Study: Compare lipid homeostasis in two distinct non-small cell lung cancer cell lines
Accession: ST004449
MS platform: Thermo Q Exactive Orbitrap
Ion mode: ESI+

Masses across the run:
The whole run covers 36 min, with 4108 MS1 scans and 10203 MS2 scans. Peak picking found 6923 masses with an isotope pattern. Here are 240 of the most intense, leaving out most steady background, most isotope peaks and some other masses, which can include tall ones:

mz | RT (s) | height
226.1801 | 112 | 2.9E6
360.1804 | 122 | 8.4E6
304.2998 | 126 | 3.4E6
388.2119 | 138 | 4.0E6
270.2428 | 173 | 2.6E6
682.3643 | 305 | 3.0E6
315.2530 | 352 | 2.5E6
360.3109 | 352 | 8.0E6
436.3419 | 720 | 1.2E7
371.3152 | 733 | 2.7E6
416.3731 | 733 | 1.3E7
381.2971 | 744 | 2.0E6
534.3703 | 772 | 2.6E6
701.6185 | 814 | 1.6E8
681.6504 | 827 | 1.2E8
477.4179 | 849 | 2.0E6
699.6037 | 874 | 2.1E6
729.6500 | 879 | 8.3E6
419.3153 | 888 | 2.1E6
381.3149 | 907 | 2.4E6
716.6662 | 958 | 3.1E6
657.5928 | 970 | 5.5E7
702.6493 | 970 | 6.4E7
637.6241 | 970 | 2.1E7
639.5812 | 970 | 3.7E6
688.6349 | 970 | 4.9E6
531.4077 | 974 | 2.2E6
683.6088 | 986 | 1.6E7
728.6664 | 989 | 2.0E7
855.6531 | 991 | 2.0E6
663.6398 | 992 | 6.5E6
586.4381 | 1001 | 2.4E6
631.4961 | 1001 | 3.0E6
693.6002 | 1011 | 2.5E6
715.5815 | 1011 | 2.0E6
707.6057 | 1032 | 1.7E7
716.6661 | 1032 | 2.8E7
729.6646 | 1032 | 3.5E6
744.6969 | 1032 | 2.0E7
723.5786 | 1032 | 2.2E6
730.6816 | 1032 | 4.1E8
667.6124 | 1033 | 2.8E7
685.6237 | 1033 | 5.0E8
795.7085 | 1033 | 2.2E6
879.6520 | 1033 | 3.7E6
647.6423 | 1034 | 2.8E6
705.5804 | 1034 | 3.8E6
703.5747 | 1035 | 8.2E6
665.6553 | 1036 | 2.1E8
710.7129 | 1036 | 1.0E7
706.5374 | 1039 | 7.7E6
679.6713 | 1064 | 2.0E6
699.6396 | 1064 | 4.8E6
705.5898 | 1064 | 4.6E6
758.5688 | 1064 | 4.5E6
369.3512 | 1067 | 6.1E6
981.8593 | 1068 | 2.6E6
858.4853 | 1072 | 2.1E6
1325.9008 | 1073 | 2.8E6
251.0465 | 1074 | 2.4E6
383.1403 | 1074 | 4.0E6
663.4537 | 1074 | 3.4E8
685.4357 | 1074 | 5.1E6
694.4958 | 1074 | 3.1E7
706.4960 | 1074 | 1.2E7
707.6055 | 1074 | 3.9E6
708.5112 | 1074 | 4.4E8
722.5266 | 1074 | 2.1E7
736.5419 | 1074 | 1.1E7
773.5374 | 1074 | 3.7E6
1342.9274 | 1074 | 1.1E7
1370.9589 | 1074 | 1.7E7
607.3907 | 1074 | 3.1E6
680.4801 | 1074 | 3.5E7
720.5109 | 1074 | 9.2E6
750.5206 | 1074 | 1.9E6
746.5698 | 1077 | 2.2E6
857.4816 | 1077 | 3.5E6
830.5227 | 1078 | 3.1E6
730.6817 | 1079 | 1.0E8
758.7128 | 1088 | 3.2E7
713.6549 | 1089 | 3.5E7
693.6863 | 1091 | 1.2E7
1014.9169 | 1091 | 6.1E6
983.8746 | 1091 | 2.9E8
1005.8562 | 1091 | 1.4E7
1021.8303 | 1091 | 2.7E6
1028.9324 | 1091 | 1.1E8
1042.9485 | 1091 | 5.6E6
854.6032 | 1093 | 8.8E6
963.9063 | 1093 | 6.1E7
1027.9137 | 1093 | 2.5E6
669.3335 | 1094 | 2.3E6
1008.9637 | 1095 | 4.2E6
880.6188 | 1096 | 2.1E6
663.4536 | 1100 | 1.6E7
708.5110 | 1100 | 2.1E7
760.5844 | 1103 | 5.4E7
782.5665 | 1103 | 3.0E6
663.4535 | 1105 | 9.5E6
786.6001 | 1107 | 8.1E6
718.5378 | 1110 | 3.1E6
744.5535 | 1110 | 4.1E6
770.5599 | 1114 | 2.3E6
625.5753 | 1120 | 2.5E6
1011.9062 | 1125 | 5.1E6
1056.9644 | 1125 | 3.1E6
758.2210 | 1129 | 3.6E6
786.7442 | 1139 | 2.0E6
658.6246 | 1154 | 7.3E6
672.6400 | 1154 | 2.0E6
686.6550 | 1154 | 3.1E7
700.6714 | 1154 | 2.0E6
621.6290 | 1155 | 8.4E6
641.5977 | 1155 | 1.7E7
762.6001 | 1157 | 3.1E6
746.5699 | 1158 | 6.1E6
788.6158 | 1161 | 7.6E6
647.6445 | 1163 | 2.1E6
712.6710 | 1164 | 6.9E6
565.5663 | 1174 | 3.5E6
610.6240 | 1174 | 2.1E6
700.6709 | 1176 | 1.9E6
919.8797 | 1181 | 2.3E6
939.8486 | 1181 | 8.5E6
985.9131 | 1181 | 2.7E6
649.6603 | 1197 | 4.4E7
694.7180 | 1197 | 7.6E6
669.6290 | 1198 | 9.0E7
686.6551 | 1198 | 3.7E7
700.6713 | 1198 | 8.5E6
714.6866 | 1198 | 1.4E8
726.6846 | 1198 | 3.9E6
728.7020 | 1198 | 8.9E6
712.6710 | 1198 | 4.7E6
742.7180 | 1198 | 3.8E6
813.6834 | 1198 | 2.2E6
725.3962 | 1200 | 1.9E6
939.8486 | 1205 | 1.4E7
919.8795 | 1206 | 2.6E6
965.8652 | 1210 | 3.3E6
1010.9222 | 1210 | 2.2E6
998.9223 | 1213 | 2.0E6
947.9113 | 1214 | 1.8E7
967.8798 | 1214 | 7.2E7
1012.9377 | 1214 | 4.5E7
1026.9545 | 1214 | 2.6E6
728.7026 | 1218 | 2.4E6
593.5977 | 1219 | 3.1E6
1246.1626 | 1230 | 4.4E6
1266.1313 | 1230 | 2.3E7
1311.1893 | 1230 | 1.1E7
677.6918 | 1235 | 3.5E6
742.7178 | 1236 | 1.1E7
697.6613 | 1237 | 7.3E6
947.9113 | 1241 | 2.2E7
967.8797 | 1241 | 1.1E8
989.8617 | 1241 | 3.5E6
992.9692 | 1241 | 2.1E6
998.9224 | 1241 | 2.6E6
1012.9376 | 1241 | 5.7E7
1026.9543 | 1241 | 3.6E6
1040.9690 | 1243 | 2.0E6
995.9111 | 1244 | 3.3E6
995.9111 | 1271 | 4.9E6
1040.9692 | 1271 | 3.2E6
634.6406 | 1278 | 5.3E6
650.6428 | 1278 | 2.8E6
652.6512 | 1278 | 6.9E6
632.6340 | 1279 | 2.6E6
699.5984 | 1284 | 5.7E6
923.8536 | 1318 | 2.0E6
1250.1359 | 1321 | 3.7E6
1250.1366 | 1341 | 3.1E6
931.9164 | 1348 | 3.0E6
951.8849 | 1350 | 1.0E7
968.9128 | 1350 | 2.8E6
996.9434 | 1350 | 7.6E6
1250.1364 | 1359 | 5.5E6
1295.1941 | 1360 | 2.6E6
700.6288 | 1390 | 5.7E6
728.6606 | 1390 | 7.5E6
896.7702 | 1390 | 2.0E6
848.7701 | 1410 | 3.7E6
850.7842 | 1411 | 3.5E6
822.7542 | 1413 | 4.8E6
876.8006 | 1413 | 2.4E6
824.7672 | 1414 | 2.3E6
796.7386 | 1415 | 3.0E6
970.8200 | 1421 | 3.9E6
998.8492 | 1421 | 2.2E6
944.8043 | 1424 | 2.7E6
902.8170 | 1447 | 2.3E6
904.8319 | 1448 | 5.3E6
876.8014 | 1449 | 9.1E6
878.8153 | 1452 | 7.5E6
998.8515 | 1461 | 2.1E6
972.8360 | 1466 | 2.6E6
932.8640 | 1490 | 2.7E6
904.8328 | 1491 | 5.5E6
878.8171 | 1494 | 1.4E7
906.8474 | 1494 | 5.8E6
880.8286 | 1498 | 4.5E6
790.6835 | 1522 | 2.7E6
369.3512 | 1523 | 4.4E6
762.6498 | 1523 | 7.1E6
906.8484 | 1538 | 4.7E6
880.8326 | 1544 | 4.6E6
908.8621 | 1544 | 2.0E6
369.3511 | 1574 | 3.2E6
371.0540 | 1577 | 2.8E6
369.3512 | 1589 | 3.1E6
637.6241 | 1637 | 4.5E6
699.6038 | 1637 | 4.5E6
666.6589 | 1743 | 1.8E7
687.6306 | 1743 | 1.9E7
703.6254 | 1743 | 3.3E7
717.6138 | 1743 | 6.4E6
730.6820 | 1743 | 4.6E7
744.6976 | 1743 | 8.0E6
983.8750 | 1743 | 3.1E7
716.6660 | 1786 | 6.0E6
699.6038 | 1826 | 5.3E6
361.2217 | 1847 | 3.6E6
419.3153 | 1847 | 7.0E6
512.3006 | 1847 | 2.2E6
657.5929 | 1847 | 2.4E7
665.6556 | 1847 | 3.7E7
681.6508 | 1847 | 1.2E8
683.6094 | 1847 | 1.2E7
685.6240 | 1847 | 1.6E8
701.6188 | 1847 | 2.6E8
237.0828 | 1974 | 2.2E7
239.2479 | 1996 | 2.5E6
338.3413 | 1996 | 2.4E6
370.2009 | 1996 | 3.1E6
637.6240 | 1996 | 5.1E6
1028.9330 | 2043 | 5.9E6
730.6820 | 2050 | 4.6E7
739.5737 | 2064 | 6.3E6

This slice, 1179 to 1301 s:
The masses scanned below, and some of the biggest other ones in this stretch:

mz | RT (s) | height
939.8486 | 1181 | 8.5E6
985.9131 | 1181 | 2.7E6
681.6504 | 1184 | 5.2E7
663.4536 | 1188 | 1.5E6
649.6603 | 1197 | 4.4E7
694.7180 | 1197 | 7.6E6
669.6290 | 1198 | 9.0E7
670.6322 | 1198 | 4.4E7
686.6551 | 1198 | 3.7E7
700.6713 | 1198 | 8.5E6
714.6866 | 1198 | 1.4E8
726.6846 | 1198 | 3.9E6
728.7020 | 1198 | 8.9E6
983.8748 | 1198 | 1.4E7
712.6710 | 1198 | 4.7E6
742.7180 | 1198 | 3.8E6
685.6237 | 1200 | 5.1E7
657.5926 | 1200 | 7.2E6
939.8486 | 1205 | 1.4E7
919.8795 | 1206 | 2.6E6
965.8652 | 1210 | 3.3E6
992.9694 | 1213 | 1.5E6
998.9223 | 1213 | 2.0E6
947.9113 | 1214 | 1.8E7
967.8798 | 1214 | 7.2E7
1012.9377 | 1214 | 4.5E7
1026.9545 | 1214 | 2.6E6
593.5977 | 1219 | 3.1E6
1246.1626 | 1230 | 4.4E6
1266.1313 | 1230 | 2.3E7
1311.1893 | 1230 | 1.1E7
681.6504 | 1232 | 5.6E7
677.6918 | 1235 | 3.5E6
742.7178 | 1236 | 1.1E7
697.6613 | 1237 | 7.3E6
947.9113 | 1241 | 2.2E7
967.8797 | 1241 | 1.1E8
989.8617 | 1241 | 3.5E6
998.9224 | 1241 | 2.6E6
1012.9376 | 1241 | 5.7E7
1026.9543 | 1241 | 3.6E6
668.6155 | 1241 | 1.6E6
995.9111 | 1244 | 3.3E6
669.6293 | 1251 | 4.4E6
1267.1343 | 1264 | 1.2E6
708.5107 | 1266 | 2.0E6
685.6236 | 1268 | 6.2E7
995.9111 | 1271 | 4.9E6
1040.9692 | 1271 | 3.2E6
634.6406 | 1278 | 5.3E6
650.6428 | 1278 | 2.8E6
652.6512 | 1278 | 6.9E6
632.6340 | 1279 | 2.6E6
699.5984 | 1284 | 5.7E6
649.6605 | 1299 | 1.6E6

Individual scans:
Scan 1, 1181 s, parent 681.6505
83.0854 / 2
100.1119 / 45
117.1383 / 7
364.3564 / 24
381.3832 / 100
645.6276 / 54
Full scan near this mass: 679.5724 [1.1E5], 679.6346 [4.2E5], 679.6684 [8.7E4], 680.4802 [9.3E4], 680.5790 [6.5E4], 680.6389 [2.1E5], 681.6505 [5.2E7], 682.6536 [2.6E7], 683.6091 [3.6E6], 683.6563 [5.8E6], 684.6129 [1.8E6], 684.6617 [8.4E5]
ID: [M+H]+ of C42H84N2O4; a weak lead is CCCCCCC(O)CCCCCCCCCCC(=O)NCCCCCCNC(=O)CCCCCCCCCCC(O)CCCCCC or something close to it. Estimated probability 0.51. Likely class: Fatty Acyls.
Peak assignments: 645.6276 C42H81N2O2+ loss of 2 H2O; 381.3832 C24H49N2O+; 364.3564 C24H46NO+; 117.1383 C6H17N2+; 100.1119 C6H14N+

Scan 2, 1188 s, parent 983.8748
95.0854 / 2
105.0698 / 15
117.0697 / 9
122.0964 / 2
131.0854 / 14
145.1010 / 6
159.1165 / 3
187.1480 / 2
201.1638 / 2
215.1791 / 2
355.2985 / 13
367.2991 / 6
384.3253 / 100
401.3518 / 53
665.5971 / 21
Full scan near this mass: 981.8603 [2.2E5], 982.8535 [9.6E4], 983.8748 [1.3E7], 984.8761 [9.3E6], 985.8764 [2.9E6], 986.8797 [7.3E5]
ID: Low-mass fragments fit 145.1010 C11H13+, 131.0854 C10H11+, 117.0697 C9H9+, 105.0698 C8H9+.

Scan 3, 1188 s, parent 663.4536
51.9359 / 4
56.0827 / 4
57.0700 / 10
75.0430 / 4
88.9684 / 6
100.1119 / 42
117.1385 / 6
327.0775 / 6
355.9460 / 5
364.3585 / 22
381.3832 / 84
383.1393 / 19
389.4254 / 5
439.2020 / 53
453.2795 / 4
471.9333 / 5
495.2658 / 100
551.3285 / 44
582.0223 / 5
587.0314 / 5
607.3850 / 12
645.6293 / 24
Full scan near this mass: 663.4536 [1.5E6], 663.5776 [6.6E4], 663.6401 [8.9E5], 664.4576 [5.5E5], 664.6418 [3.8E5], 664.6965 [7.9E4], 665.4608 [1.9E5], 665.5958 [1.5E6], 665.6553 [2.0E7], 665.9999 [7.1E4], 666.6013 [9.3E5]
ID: Best ion formula, uncertain: C42H64O4P+. The call may need more than this one scan. Estimated probability 0.78.
Peak assignments: 551.3285 C34H48O4P+; 495.2658 C30H40O4P+; 439.2020 C26H32O4P+; 383.1393 C22H24O4P+; 327.0775 C18H16O4P+; 57.0700 C4H9+
Possible structures for C42H63O4P [M+H]+ (probability): Tris(2,4-di-tert-butylphenyl)phosphate, CC(C)(C)c1ccc(OP(=O)(Oc2ccc(C(C)(C)C)cc2C(C)(C)C)Oc2ccc(C(C)(C)C)cc2C(C)(C)C)c(C(C)(C)C)c1: 0.13; tris[4-(2,4,4-trimethylpentan-2-yl)phenyl] phosphate, CC(C)(C)CC(C)(C)c1ccc(OP(=O)(Oc2ccc(C(C)(C)CC(C)(C)C)cc2)Oc2ccc(C(C)(C)CC(C)(C)C)cc2)cc1: 0.04; tris(4-octylphenyl) phosphate, CCCCCCCCc1ccc(OP(=O)(Oc2ccc(CCCCCCCC)cc2)Oc2ccc(CCCCCCCC)cc2)cc1: 0.03; tris(3,5-ditert-butylphenyl) phosphate, CC(C)(C)c1cc(OP(=O)(Oc2cc(C(C)(C)C)cc(C(C)(C)C)c2)Oc2cc(C(C)(C)C)cc(C(C)(C)C)c2)cc(C(C)(C)C)c1: 0.03; tris(3,4-ditert-butylphenyl) phosphate, CC(C)(C)c1ccc(OP(=O)(Oc2ccc(C(C)(C)C)c(C(C)(C)C)c2)Oc2ccc(C(C)(C)C)c(C(C)(C)C)c2)cc1C(C)(C)C: 0.03; other: 0.74

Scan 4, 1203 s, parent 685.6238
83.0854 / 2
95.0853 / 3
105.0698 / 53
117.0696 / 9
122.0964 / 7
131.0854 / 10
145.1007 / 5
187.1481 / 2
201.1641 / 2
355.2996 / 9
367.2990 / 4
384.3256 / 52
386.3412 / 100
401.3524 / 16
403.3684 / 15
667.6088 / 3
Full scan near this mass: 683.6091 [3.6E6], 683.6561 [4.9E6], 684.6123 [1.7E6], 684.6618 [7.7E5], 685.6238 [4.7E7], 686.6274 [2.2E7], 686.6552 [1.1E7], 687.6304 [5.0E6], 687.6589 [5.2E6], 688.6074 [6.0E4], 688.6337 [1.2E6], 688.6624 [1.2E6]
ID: Best ion formula, uncertain: C44H81N2O3+. Estimated probability 0.67.
Peak assignments: 403.3684 C26H47N2O+; 401.3524 C26H45N2O+; 386.3412 C26H44NO+; 384.3256 C26H42NO+; 367.2990 C26H39O+; 355.2996 C25H39O+; 145.1007 C11H13+; 131.0854 C10H11+; 122.0964 C8H12N+; 117.0696 C9H9+; 105.0698 C8H9+
Possible structures for C44H80N2O3 [M+H]+ (probability): CCCCCCCCCCCCCCCCCC(=O)NCc1cccc(CNC(=O)CCCCCCCCCCC(O)CCCCCC)c1: 0.15; CCCCCCCCCCCCCCCCCC(=O)NCc1ccc(CNC(=O)CCCCCCCCCCC(O)CCCCCC)cc1 (in silico): 0.04; other: 0.81

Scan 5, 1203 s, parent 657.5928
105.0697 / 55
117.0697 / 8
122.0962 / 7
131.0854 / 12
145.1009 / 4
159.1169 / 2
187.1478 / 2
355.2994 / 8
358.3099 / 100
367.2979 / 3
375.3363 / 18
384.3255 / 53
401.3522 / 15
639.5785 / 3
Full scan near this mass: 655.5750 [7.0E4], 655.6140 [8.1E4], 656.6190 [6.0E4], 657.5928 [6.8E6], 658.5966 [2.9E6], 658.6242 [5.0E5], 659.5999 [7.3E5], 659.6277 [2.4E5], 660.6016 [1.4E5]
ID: Best ion formula, uncertain: C42H77N2O3+. Estimated probability 0.65.
Peak assignments: 401.3522 C26H45N2O+; 384.3255 C26H42NO+; 375.3363 C24H43N2O+; 358.3099 C24H40NO+; 355.2994 C25H39O+; 145.1009 C11H13+; 131.0854 C10H11+; 122.0962 C8H12N+; 117.0697 C9H9+; 105.0697 C8H9+

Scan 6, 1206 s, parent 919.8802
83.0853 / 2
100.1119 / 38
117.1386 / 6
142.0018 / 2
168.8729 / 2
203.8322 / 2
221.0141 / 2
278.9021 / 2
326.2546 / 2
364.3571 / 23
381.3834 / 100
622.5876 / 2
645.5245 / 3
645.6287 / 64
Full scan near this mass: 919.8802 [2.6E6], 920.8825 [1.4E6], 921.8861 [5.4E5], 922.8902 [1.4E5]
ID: Low-mass fragments fit 117.1386 C6H17N2+, 100.1119 C6H14N+.

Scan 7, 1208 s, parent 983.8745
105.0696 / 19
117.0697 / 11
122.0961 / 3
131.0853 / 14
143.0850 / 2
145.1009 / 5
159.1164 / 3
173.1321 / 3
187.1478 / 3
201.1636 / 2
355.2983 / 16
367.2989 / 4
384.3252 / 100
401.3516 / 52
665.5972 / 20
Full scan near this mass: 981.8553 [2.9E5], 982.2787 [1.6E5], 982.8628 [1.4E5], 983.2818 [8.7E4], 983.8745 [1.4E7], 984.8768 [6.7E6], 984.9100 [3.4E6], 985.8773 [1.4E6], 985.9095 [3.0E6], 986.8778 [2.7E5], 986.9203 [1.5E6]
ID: Low-mass fragments fit 131.0853 C10H11+, 117.0697 C9H9+, 105.0696 C8H9+.

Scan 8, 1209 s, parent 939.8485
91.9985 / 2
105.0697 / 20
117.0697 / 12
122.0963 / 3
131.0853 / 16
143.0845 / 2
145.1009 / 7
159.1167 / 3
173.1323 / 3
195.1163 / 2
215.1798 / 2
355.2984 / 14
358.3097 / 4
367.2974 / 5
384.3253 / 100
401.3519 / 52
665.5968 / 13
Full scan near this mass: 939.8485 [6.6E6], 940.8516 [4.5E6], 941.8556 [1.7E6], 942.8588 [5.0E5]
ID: Low-mass fragments fit 145.1009 C11H13+, 131.0853 C10H11+, 117.0697 C9H9+, 105.0697 C8H9+.

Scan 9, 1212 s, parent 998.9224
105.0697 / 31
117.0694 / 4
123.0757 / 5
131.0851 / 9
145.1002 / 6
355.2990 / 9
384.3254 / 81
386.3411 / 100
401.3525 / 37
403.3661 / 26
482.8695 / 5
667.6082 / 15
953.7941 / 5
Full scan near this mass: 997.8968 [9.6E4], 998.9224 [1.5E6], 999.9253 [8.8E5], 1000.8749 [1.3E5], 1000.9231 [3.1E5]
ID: Low-mass fragments fit 145.1002 C11H13+, 131.0851 C10H11+, 105.0697 C8H9+.

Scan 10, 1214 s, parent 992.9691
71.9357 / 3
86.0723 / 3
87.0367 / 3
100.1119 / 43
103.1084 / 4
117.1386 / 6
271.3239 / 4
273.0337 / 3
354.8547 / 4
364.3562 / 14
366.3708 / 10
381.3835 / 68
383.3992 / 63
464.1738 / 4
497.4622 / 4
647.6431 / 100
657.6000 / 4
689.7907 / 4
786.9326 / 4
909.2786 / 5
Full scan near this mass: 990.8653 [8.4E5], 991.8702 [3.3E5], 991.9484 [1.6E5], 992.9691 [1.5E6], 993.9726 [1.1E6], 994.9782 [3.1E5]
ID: Low-mass fragments fit 117.1386 C6H17N2+, 100.1119 C6H14N+.

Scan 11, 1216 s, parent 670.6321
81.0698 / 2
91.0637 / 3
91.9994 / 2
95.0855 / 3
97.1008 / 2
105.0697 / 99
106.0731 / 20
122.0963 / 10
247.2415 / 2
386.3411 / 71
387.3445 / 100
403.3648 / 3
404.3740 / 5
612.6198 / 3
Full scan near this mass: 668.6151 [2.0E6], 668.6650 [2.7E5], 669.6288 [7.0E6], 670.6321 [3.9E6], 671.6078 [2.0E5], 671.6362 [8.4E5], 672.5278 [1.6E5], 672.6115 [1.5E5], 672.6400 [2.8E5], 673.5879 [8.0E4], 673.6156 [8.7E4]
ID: Best ion formula, uncertain: C44H81N2O2+. The selected precursor is its M+1 isotope peak. Estimated probability 0.85.

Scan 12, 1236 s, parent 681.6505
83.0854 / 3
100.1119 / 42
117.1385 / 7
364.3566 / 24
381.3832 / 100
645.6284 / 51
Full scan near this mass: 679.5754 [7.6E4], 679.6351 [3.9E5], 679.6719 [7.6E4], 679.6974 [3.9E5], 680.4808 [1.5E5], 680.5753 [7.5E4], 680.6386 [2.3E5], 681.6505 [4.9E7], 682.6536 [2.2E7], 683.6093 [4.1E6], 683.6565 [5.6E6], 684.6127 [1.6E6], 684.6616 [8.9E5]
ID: [M+H]+ of C42H84N2O4; a weak lead is CCCCCCC(O)CCCCCCCCCCC(=O)NCCCCCCNC(=O)CCCCCCCCCCC(O)CCCCCC or something close to it. Estimated probability 0.51. Likely class: Fatty Acyls.
Peak assignments: 645.6284 C42H81N2O2+ loss of 2 H2O; 381.3832 C24H49N2O+; 364.3566 C24H46NO+; 117.1385 C6H17N2+; 100.1119 C6H14N+

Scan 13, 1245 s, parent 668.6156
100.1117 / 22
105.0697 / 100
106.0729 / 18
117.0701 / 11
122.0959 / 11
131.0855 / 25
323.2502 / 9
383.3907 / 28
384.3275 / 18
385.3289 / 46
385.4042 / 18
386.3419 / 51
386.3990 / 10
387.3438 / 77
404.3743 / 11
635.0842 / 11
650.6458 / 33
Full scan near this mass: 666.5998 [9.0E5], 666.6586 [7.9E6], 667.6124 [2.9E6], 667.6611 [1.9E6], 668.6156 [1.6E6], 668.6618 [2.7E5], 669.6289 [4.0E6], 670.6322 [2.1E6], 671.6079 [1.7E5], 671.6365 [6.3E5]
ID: Low-mass fragments fit 131.0855 C10H11+, 122.0959 C8H12N+, 117.0701 C9H9+, 105.0697 C8H9+, 100.1117 C6H14N+. Tentative formulas, best first: C41H82NO5+, score 0.49.

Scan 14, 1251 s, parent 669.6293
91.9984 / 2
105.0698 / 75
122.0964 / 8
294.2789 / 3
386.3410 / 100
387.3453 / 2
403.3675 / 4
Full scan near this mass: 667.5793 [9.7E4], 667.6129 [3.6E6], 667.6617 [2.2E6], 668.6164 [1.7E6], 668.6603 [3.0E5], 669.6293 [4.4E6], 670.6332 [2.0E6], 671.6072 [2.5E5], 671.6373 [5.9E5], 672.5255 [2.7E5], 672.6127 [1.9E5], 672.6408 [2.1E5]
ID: [M+H]+ of C44H80N2O2; a weak lead is CCCCCCCCCCCCCCCCCC(=O)NCc1cccc(CNC(=O)CCCCCCCCCCCCCCCCC)c1 or something close to it. Estimated probability 0.62.
Peak assignments: 403.3675 C26H47N2O+; 386.3410 C26H44NO+; 122.0964 C8H12N+; 105.0698 C8H9+

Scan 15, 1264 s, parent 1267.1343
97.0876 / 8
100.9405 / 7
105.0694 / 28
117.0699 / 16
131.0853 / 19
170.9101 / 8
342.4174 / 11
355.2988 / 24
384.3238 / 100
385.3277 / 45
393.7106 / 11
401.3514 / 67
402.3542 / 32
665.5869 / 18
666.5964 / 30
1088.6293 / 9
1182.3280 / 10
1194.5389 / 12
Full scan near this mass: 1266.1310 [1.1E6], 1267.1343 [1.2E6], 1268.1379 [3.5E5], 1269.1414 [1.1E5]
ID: Low-mass fragments fit 131.0853 C10H11+, 117.0699 C9H9+, 105.0694 C8H9+.

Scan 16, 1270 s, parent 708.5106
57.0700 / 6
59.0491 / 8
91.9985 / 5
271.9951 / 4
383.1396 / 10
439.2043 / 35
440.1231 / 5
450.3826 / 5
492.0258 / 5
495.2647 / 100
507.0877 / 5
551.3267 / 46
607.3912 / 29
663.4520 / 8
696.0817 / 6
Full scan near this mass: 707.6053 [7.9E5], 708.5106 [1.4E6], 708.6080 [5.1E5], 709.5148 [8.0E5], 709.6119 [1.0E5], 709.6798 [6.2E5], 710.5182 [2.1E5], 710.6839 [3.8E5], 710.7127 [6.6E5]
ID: Low-mass fragments fit 59.0491 C3H7O+, 57.0700 C4H9+. Tentative formulas, best first: C44H71NO4P+, score 0.11.

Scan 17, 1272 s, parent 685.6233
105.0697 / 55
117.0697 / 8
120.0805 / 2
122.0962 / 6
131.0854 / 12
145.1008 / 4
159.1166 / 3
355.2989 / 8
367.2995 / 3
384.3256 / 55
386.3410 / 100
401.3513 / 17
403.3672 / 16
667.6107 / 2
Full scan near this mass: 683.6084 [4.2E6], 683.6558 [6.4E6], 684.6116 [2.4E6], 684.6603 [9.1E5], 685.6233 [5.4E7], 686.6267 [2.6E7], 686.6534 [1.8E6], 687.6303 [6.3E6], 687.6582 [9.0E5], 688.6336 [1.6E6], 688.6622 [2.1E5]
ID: Best ion formula, uncertain: C44H81N2O3+. Estimated probability 0.67.
Peak assignments: 403.3672 C26H47N2O+; 401.3513 C26H45N2O+; 386.3410 C26H44NO+; 384.3256 C26H42NO+; 355.2989 C25H39O+; 131.0854 C10H11+; 122.0962 C8H12N+; 117.0697 C9H9+; 105.0697 C8H9+
Possible structures for C44H80N2O3 [M+H]+ (probability): CCCCCCCCCCCCCCCCCC(=O)NCc1cccc(CNC(=O)CCCCCCCCCCC(O)CCCCCC)c1: 0.15; CCCCCCCCCCCCCCCCCC(=O)NCc1ccc(CNC(=O)CCCCCCCCCCC(O)CCCCCC)cc1 (in silico): 0.04; other: 0.81

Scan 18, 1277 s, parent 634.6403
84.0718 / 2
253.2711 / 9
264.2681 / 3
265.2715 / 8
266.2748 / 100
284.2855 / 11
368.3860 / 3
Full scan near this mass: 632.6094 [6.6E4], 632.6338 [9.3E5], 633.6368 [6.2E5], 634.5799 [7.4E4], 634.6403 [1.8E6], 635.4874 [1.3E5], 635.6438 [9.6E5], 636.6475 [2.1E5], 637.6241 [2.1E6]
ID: Best ion formula, uncertain: C42H82NO2+. The selected precursor is its M+2 isotope peak.

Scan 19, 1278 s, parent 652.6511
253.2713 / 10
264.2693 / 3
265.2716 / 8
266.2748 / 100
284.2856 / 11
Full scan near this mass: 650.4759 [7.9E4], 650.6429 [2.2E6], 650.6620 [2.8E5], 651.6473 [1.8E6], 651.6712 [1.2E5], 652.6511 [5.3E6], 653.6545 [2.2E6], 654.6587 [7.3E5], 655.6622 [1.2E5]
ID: Best ion formula, uncertain: C42H84NO3+. The selected precursor is its M+2 isotope peak.

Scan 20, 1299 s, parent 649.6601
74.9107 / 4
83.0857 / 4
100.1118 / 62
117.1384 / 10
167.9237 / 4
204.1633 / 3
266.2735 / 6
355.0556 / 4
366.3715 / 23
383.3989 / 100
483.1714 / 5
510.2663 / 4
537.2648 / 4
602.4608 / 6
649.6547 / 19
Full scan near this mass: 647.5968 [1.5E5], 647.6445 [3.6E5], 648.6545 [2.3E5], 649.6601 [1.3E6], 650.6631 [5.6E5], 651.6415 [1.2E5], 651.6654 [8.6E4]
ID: [M+H]+ of C42H84N2O2; a weak lead is N-[6-(octadecanoylamino)hexyl]octadecanamide, CCCCCCCCCCCCCCCCCC(=O)NCCCCCCNC(=O)CCCCCCCCCCCCCCCCC or something close to it. Estimated probability 0.52. Likely class: Fatty Acyls.
Peak assignments: 649.6547 C42H85N2O2+ (precursor); 383.3989 C24H51N2O+; 366.3715 C24H48NO+; 117.1384 C6H17N2+; 100.1118 C6H14N+; 83.0857 C6H11+
Possible structures for C42H84N2O2 [M+H]+ (probability): N-[6-(octadecanoylamino)hexyl]octadecanamide, CCCCCCCCCCCCCCCCCC(=O)NCCCCCCNC(=O)CCCCCCCCCCCCCCCCC: 0.42; other: 0.58

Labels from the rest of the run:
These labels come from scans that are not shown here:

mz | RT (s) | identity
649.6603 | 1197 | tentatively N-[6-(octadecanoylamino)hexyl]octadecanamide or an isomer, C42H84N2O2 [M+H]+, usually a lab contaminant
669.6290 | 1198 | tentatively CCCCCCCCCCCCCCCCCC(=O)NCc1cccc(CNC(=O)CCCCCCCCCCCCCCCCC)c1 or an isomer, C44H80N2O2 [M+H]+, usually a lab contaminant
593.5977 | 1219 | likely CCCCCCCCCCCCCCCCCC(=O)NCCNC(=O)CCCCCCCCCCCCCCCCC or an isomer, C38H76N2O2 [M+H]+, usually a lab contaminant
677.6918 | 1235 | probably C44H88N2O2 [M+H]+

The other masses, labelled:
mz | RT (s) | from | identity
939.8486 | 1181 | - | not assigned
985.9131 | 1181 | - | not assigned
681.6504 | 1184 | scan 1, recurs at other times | tentatively CCCCCCC(O)CCCCCCCCCCC(=O)NCCCCCCNC(=O)CCCCCCCCCCC(O)CCCCCC or an isomer, C42H84N2O4 [M+H]+, usually a lab contaminant (perhaps background, or a peak's tail)
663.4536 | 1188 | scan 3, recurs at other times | tentatively C42H64O4P+ (perhaps background, or a peak's tail)
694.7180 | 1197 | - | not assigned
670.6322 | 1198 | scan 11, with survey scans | probably an isotope peak of 669.6290
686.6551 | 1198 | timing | probably [M+NH4]+ of the molecule that gives 669.6290 (C44H80N2O2), usually a lab contaminant
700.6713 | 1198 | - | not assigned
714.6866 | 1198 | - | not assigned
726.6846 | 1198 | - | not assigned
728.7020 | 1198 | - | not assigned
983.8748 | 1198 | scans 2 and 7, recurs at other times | not assigned (perhaps background, or a peak's tail)
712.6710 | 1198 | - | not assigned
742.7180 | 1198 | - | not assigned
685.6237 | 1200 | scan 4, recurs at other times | tentatively C44H81N2O3+ (perhaps background, or a peak's tail)
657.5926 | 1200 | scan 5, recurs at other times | tentatively C42H77N2O3+ (perhaps background, or a peak's tail)
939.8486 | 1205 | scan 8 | not assigned
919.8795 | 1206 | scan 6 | not assigned
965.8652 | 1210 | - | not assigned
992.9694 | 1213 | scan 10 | not assigned
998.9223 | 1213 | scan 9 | not assigned
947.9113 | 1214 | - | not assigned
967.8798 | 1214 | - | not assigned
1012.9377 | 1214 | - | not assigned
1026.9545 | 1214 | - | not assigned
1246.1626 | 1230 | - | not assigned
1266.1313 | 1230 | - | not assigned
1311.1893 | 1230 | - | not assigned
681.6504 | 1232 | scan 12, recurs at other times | tentatively CCCCCCC(O)CCCCCCCCCCC(=O)NCCCCCCNC(=O)CCCCCCCCCCC(O)CCCCCC or an isomer, C42H84N2O4 [M+H]+, usually a lab contaminant (perhaps background, or a peak's tail)
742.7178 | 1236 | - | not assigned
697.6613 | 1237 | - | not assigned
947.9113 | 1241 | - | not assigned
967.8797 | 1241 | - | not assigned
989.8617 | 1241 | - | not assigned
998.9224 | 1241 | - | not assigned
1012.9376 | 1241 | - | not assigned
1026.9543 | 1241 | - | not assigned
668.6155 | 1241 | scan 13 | not assigned
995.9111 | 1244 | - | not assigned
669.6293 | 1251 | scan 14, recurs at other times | tentatively CCCCCCCCCCCCCCCCCC(=O)NCc1cccc(CNC(=O)CCCCCCCCCCCCCCCCC)c1 or an isomer, C44H80N2O2 [M+H]+, usually a lab contaminant (perhaps background, or a peak's tail)
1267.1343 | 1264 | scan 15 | not assigned
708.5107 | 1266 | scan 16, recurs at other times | not assigned (perhaps background, or a peak's tail)
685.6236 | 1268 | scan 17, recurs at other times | tentatively C44H81N2O3+ (perhaps background, or a peak's tail)
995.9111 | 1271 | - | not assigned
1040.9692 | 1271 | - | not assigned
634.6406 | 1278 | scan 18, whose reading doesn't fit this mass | not assigned
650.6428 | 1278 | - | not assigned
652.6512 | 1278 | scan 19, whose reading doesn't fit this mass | not assigned
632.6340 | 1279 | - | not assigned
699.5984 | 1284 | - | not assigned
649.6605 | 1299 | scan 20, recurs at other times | tentatively N-[6-(octadecanoylamino)hexyl]octadecanamide or an isomer, C42H84N2O2 [M+H]+, usually a lab contaminant (perhaps background, or a peak's tail)

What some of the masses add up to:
- At 1198 s, 2 masses probably come from one molecule, tentatively CCCCCCCCCCCCCCCCCC(=O)NCc1cccc(CNC(=O)CCCCCCCCCCCCCCCCC)c1 or an isomer (C44H80N2O2), usually a lab contaminant: 669.6290 [M+H]+ and 686.6551 [M+NH4]+.